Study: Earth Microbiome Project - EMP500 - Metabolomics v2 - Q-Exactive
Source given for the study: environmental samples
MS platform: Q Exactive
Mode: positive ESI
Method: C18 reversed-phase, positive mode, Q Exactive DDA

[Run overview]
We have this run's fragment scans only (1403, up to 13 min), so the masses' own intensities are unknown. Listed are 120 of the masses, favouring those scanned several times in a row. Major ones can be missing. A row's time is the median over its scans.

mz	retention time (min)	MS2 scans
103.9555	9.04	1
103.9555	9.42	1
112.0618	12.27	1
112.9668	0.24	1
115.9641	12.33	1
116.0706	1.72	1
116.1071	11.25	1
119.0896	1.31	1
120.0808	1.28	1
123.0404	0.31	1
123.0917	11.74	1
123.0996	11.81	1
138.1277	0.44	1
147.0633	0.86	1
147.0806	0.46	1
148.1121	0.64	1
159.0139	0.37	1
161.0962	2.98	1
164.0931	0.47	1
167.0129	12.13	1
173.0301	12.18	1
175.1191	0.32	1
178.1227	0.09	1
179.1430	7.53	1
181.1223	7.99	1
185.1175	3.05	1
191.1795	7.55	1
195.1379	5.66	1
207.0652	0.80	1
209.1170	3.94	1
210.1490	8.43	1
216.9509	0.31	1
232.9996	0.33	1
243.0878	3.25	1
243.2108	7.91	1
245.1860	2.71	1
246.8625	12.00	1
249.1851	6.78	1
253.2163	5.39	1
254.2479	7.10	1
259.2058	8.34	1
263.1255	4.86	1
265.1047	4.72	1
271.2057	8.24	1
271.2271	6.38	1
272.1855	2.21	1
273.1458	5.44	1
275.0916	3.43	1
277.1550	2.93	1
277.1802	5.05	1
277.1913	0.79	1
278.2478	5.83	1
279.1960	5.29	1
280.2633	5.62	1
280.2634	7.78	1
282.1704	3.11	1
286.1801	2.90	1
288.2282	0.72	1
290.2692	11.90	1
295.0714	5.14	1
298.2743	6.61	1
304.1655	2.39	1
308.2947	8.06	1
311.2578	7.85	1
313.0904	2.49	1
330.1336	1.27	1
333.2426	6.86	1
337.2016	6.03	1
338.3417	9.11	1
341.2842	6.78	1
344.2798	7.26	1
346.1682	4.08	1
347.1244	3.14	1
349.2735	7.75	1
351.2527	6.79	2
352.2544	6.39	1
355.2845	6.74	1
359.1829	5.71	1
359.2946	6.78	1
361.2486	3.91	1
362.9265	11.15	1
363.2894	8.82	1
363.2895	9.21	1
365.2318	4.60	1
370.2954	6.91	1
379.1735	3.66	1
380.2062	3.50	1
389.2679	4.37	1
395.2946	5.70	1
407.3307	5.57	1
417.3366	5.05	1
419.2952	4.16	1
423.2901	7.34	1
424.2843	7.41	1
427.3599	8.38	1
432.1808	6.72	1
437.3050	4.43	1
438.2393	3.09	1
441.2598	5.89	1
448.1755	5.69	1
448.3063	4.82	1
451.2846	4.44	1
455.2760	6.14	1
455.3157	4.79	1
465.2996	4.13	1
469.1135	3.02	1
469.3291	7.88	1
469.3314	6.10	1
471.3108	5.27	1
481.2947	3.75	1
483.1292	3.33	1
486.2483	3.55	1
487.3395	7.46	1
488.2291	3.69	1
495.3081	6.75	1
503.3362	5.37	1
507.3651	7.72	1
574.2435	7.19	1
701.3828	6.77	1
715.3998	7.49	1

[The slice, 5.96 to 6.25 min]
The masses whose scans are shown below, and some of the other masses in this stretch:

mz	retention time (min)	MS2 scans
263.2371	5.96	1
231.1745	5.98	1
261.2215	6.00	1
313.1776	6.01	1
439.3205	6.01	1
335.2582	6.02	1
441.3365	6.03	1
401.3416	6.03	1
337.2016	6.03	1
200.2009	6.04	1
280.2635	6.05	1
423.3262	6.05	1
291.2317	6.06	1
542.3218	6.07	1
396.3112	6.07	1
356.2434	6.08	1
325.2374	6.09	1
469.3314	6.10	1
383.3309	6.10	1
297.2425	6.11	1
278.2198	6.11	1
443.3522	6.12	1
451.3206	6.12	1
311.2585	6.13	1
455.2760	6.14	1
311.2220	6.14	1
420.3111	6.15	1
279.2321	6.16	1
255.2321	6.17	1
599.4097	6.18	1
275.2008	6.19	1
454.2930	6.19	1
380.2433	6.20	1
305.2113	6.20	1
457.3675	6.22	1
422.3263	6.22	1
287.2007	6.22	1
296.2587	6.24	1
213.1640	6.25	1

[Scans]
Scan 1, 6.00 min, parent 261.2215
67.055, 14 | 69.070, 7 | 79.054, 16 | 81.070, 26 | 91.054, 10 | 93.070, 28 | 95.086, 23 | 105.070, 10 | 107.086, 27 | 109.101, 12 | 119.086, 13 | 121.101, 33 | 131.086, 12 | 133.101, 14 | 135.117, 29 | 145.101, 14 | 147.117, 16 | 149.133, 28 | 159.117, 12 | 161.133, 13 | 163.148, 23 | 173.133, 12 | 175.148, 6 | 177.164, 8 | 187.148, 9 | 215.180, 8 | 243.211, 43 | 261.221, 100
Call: Assigned product ions: 243.211 C18H27+, 149.133 C11H17+, 107.086 C8H11+, 93.070 C7H9+. Ion formula C18H29O+; adduct and structure open.

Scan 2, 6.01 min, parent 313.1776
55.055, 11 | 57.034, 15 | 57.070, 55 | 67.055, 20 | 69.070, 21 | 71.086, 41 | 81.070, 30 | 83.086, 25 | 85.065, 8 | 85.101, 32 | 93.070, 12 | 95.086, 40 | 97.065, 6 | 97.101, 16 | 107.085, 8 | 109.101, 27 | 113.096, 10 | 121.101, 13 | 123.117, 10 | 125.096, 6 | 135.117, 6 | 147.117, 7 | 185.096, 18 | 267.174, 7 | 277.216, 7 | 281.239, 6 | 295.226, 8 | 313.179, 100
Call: Ion formula C18H26NaO3+; adduct and structure open. Another ion of the same compound would help confirm this.

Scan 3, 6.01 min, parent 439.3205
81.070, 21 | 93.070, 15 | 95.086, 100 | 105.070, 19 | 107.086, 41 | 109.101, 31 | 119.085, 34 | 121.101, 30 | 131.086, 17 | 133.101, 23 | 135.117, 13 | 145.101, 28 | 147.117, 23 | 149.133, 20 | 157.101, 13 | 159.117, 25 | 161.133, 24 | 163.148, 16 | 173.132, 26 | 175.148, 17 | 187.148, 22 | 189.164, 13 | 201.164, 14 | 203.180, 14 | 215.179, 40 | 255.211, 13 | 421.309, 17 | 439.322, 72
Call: Assigned product ions: 215.179 C16H23+, 173.132 C13H17+, 119.085 C9H11+, 109.101 C8H13+, 107.086 C8H11+, 95.086 C7H11+. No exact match. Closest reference: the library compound, CC(=CCCC(C)C1CCC2(C)C3=CCC4C(C)(C)C(=O)CCC4(C)C3CCC12C)C(=O)O ([M+H]+ 455.3520), shifted by -16.0313 (-CH4). 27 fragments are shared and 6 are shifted. Ion C29H43O3+, neutral C29H42O3. The scaffold is a hypothesis.

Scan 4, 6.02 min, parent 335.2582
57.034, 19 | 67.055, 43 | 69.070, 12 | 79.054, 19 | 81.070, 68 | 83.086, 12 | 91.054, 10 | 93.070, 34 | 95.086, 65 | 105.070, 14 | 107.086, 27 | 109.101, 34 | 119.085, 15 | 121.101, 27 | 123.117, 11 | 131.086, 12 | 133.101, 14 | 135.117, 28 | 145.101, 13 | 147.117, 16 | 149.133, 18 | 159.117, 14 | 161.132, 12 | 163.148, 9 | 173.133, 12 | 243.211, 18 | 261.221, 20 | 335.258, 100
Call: Peaks explained: 109.101 C8H13+, 107.086 C8H11+, 95.086 C7H11+, 93.070 C7H9+, 81.070 C6H9+, 67.055 C5H7+. Ion formula C21H35O3+; adduct and structure open.

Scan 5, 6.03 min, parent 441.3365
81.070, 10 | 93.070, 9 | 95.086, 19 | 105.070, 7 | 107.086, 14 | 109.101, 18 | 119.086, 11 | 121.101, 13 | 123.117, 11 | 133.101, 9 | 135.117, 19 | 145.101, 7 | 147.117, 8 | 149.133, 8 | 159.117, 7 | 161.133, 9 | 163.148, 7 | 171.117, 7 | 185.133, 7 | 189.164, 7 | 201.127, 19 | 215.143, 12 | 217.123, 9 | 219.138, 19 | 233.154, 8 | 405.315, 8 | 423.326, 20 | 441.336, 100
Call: Assigned product ions: 201.127 C14H17O+, 109.101 C8H13+, 95.086 C7H11+. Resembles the [M+H-H2O]+ spectrum of Trametenolic acid (CC(C)=CCCC(C(=O)O)C1CCC2(C)C3=C(CCC12C)C1(C)CCC(O)C(C)(C)C1CC3, m/z 439.3571); the precursor differs by +O -CH2. (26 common, 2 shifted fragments) Ion formula C29H45O3+. The formula is firmer than the structure.

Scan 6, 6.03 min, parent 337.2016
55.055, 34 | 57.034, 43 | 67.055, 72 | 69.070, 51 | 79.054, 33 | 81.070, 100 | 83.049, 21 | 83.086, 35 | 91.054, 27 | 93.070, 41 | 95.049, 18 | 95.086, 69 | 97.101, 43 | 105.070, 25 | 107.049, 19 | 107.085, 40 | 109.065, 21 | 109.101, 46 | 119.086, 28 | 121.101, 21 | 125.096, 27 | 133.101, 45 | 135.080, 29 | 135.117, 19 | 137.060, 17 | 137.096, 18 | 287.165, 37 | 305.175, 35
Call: Mass differences fit CH4O to 305.175. Ranked ion formulas (unconfirmed): C19H29O5+ 0.72. If C19H29O5+: assigned ions: 95.086 C7H11+, 81.070 C6H9+, 69.070 C5H9+, 67.055 C5H7+. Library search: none.

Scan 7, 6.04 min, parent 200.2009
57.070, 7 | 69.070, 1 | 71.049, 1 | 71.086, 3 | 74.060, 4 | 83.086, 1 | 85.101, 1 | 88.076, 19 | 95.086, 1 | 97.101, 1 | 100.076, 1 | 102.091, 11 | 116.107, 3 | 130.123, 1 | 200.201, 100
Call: Peaks explained: 102.091 C5H12NO+, 88.076 C4H10NO+, 74.060 C3H8NO+, 57.070 C4H9+. Likely Dodecanamide, CCCCCCCCCCCC(N)=O or a close isomer (C12H25NO, [M+H]+). Likely class: Fatty Acyls.

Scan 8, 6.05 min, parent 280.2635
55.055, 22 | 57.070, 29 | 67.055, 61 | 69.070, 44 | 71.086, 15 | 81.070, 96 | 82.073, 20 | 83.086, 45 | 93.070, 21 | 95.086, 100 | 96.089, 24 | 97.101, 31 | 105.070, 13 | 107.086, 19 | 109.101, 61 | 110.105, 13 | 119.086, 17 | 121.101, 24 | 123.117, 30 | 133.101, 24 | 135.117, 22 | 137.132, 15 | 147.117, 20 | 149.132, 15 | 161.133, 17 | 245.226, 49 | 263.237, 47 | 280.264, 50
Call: Mass differences fit NH3 to 263.237, H2O + NH3 to 245.226. Ion formula C18H34NO+; adduct and structure open. Likely class: Fatty Acyls.

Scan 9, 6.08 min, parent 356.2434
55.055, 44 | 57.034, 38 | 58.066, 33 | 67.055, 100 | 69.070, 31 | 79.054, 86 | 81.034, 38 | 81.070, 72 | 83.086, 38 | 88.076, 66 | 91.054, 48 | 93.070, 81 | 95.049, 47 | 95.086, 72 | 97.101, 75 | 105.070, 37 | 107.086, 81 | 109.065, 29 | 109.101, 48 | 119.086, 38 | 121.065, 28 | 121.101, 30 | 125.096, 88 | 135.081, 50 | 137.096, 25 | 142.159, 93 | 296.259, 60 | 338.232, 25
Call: Peaks explained: 142.159 C9H20N+, 125.096 C8H13O+, 107.086 C8H11+, 93.070 C7H9+, 79.054 C6H7+, 67.055 C5H7+. Ion formula C19H34NO5+; adduct and structure open.

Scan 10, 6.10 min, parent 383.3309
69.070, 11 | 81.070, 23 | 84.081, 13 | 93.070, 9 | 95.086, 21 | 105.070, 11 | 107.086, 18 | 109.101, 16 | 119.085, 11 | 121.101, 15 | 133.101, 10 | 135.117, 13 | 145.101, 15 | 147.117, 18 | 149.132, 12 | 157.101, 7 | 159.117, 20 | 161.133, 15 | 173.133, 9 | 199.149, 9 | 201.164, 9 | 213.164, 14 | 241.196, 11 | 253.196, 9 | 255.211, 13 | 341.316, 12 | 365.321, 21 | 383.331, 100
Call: Mass differences fit H2O to 365.321. By mass alone: 159.117 C12H15+, 109.101 C8H13+, 107.086 C8H11+, 95.086 C7H11+, 81.070 C6H9+. No confident formula. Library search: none.

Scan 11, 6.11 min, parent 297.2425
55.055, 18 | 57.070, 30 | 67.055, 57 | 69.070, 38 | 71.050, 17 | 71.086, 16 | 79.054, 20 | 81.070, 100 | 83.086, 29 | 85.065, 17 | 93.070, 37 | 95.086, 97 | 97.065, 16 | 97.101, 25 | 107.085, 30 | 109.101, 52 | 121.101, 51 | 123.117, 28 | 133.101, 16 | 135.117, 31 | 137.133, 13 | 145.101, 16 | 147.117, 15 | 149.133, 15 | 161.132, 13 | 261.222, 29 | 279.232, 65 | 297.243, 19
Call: Mass differences fit H2O to 279.232, 2 H2O to 261.222. Fragments: 95.086 C7H11+, 81.070 C6H9+. A weak lead: FA 18:1;O2, C18H34O4, [M+H-H2O]+.

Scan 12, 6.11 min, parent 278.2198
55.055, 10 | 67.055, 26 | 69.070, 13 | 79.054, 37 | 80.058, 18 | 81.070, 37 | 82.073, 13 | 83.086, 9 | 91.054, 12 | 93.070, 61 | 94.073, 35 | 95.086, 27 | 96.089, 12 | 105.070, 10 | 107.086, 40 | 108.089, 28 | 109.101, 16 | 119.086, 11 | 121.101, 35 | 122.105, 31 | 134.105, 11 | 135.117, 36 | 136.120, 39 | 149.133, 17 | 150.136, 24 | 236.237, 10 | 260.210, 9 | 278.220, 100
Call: Mass differences fit H2O to 260.210. Ion formula C18H29O2+; adduct and structure open. Likely class: Fatty Acyls. The selected precursor is its M+1 isotope peak.

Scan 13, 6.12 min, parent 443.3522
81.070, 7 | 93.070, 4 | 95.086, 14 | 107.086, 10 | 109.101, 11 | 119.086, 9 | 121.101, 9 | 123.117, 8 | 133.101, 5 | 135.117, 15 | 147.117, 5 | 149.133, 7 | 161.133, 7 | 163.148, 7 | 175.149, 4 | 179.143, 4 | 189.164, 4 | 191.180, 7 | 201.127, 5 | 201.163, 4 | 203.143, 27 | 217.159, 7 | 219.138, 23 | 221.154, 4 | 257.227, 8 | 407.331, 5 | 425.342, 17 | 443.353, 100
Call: Fragments: 425.342 C29H45O2+, 203.143 C14H19O+, 95.086 C7H11+. Level 3: related to the [M+H]+ ion of 22-Hydoxy-2-hopen-1-one, CC(C)(O)C1CCC2(C)C1CCC1(C)C2CCC2C3(C)C(=O)C=CC(C)(C)C3CCC21C, with +O -CH2 (+1.9793 Da). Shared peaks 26, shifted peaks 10. Ion C29H47O3+, neutral C29H46O3. The formula is firmer than the structure.

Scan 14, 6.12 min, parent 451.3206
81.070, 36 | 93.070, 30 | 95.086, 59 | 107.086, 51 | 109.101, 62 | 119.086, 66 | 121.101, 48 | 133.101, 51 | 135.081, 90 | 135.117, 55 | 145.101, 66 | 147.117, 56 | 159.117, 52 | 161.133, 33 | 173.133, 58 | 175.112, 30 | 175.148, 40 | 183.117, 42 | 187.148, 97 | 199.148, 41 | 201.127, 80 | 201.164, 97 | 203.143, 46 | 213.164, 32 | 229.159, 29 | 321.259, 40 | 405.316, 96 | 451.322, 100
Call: Assigned product ions: 405.316 C29H41O+, 201.164 C15H21+, 187.148 C14H19+. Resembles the [M+H-H2O]+ spectrum of 3-Hydroxy-11-ursen-28,13-olide (CC1CCC23CCC4(C)C5(C)CCC6C(C)(C)C(O)CCC6(C)C5C=CC4(OC2=O)C3C1C, m/z 437.3414); the precursor differs by +O -H2. 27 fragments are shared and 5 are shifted. Ion formula C30H43O3+. Treat the relationship as a lead only.

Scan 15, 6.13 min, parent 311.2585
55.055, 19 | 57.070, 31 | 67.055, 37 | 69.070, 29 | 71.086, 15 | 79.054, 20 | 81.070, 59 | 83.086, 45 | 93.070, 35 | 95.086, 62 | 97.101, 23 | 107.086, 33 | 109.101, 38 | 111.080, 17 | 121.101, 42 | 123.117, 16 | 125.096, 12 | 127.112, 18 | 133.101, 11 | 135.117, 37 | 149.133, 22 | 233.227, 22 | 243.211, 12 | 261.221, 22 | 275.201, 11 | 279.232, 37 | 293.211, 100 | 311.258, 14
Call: Mass differences fit CH4O to 279.232. Assigned product ions: 109.101 C8H13+, 95.086 C7H11+, 83.086 C6H11+, 81.070 C6H9+. Ion formula C19H35O3+; adduct and structure open.

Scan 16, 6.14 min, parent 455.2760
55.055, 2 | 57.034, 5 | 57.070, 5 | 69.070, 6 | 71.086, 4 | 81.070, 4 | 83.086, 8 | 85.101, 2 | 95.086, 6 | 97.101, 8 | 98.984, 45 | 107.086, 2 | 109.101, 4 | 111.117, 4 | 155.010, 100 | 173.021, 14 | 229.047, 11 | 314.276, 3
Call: Peaks explained: 229.047 C6H14O7P+, 173.021 C3H10O6P+, 155.010 C3H8O5P+, 98.984 H4O4P+. A weak lead: LPG O-15:1, C21H43O8P, [M+H]+.

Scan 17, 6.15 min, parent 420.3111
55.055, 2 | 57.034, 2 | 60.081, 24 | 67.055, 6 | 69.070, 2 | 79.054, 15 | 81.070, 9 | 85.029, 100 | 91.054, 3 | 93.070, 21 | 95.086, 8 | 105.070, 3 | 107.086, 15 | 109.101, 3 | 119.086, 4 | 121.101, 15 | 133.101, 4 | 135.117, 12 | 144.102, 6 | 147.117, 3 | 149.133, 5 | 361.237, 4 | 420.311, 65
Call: Fragment formulas: 93.070 C7H9+, 85.029 C4H5O2+, 60.081 C3H10N+. Lipid: CAR 18:4 (C25H41NO4, [M+H]+).

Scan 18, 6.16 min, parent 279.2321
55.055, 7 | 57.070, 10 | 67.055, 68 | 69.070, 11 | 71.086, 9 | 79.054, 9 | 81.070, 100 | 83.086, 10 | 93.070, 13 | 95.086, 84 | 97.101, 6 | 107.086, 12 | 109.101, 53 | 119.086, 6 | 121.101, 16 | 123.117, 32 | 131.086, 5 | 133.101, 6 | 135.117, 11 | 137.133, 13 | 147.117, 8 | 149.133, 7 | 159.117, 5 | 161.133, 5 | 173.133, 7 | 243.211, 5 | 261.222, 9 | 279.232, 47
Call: Assigned product ions: 137.133 C10H17+, 123.117 C9H15+, 109.101 C8H13+, 95.086 C7H11+, 81.070 C6H9+, 67.055 C5H7+. Ion formula C18H31O2+; adduct and structure open. Likely class: Fatty Acyls.

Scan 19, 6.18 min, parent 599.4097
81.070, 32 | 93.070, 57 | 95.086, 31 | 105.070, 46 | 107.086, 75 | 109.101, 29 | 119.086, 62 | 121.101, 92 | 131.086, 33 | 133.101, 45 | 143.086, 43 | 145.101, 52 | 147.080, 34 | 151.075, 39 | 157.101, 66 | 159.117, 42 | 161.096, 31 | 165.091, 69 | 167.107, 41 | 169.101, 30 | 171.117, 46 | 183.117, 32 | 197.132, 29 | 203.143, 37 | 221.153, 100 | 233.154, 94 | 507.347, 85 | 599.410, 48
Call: Fragment formulas: 507.347 C33H47O4+, 233.154 C15H21O2+, 221.153 C14H21O2+. Ion formula C40H55O4+; adduct and structure open. Likely class: Prenol lipids.

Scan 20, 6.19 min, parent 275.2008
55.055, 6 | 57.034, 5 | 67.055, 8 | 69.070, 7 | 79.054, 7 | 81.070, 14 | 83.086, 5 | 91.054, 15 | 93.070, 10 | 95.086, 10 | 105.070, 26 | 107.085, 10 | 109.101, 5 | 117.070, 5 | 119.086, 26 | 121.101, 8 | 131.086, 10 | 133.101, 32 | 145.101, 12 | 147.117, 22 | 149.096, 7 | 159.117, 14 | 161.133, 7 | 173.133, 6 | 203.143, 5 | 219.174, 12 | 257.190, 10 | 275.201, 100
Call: Peaks explained: 219.174 C15H23O+, 159.117 C12H15+, 119.086 C9H11+, 105.070 C8H9+, 91.054 C7H7+, 81.070 C6H9+. Ion formula C18H27O2+; adduct and structure open. Likely class: Fatty Acyls.

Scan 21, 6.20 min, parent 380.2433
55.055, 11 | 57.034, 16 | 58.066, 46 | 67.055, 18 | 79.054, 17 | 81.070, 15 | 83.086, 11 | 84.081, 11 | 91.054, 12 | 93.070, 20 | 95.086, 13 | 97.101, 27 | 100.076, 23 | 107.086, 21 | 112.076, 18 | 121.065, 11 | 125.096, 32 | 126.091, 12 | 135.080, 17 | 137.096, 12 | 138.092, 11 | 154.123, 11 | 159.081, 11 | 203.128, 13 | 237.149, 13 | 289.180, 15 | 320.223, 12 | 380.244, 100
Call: Assigned product ions: 125.096 C8H13O+, 100.076 C5H10NO+, 97.101 C7H13+, 58.066 C3H8N+. Ion formula C21H34NO5+; adduct and structure open.

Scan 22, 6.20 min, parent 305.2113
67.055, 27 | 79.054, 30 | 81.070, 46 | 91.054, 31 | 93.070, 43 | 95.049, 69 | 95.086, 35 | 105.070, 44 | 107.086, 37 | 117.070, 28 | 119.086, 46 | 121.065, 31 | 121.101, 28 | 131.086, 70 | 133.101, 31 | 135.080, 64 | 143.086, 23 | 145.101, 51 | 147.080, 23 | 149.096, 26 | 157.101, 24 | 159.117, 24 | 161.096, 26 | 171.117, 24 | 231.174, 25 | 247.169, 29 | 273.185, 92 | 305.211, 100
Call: Fragments: 135.080 C9H11O+, 95.049 C6H7O+, 81.070 C6H9+. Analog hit: FA 18:3;O2 | [M+H-H2O]+ | delta +12.0000 | +C. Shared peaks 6, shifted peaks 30. That gives C19H29O3+. Treat the relationship as a lead only.

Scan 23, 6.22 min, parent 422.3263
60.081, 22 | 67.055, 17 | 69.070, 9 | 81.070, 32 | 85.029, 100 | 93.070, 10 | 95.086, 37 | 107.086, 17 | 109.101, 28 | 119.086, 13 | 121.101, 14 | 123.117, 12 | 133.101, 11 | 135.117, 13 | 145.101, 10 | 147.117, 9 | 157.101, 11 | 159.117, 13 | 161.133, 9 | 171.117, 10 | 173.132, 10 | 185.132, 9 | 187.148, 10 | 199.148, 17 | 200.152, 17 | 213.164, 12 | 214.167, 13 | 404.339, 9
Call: Fragment formulas: 95.086 C7H11+, 85.029 C4H5O2+. Tentative composition C25H44NO4+.

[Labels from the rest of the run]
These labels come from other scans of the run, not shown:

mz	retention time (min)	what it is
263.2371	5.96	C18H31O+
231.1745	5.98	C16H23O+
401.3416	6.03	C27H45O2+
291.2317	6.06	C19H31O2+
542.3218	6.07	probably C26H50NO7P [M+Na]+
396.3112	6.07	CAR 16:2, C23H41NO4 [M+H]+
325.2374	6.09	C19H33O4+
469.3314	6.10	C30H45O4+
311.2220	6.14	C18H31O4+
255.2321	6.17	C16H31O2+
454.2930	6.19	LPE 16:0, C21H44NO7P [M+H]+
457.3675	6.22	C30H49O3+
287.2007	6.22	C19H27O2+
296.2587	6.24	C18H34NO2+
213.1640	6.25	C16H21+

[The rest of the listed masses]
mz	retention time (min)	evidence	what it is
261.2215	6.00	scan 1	C18H29O+
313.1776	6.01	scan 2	probably C18H26NaO3+
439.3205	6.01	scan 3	probably C29H42O3 [M+H]+
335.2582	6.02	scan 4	C21H35O3+
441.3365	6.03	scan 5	C29H45O3+
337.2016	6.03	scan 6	unknown
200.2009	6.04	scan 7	likely Dodecanamide or an isomer, C12H25NO [M+H]+, usually a lab contaminant
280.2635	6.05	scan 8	C18H34NO+
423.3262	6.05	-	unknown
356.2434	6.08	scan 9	C19H34NO5+
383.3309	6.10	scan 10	unknown
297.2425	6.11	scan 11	tentatively FA 18:1;O2, C18H34O4 [M+H-H2O]+
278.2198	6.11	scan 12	perhaps an isotope peak of C18H29O2+
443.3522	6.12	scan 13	probably C29H46O3 [M+H]+
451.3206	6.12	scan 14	C30H43O3+
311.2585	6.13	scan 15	C19H35O3+
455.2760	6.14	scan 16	tentatively LPG O-15:1, C21H43O8P [M+H]+
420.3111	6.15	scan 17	CAR 18:4, C25H41NO4 [M+H]+
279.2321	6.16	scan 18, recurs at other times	C18H31O2+ (perhaps background, or a peak's tail)
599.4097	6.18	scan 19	C40H55O4+
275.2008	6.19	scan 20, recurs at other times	C18H27O2+ (perhaps background, or a peak's tail)
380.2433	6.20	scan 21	C21H34NO5+
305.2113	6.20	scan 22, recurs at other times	C19H29O3+ (perhaps background, or a peak's tail)
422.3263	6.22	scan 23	tentatively C25H44NO4+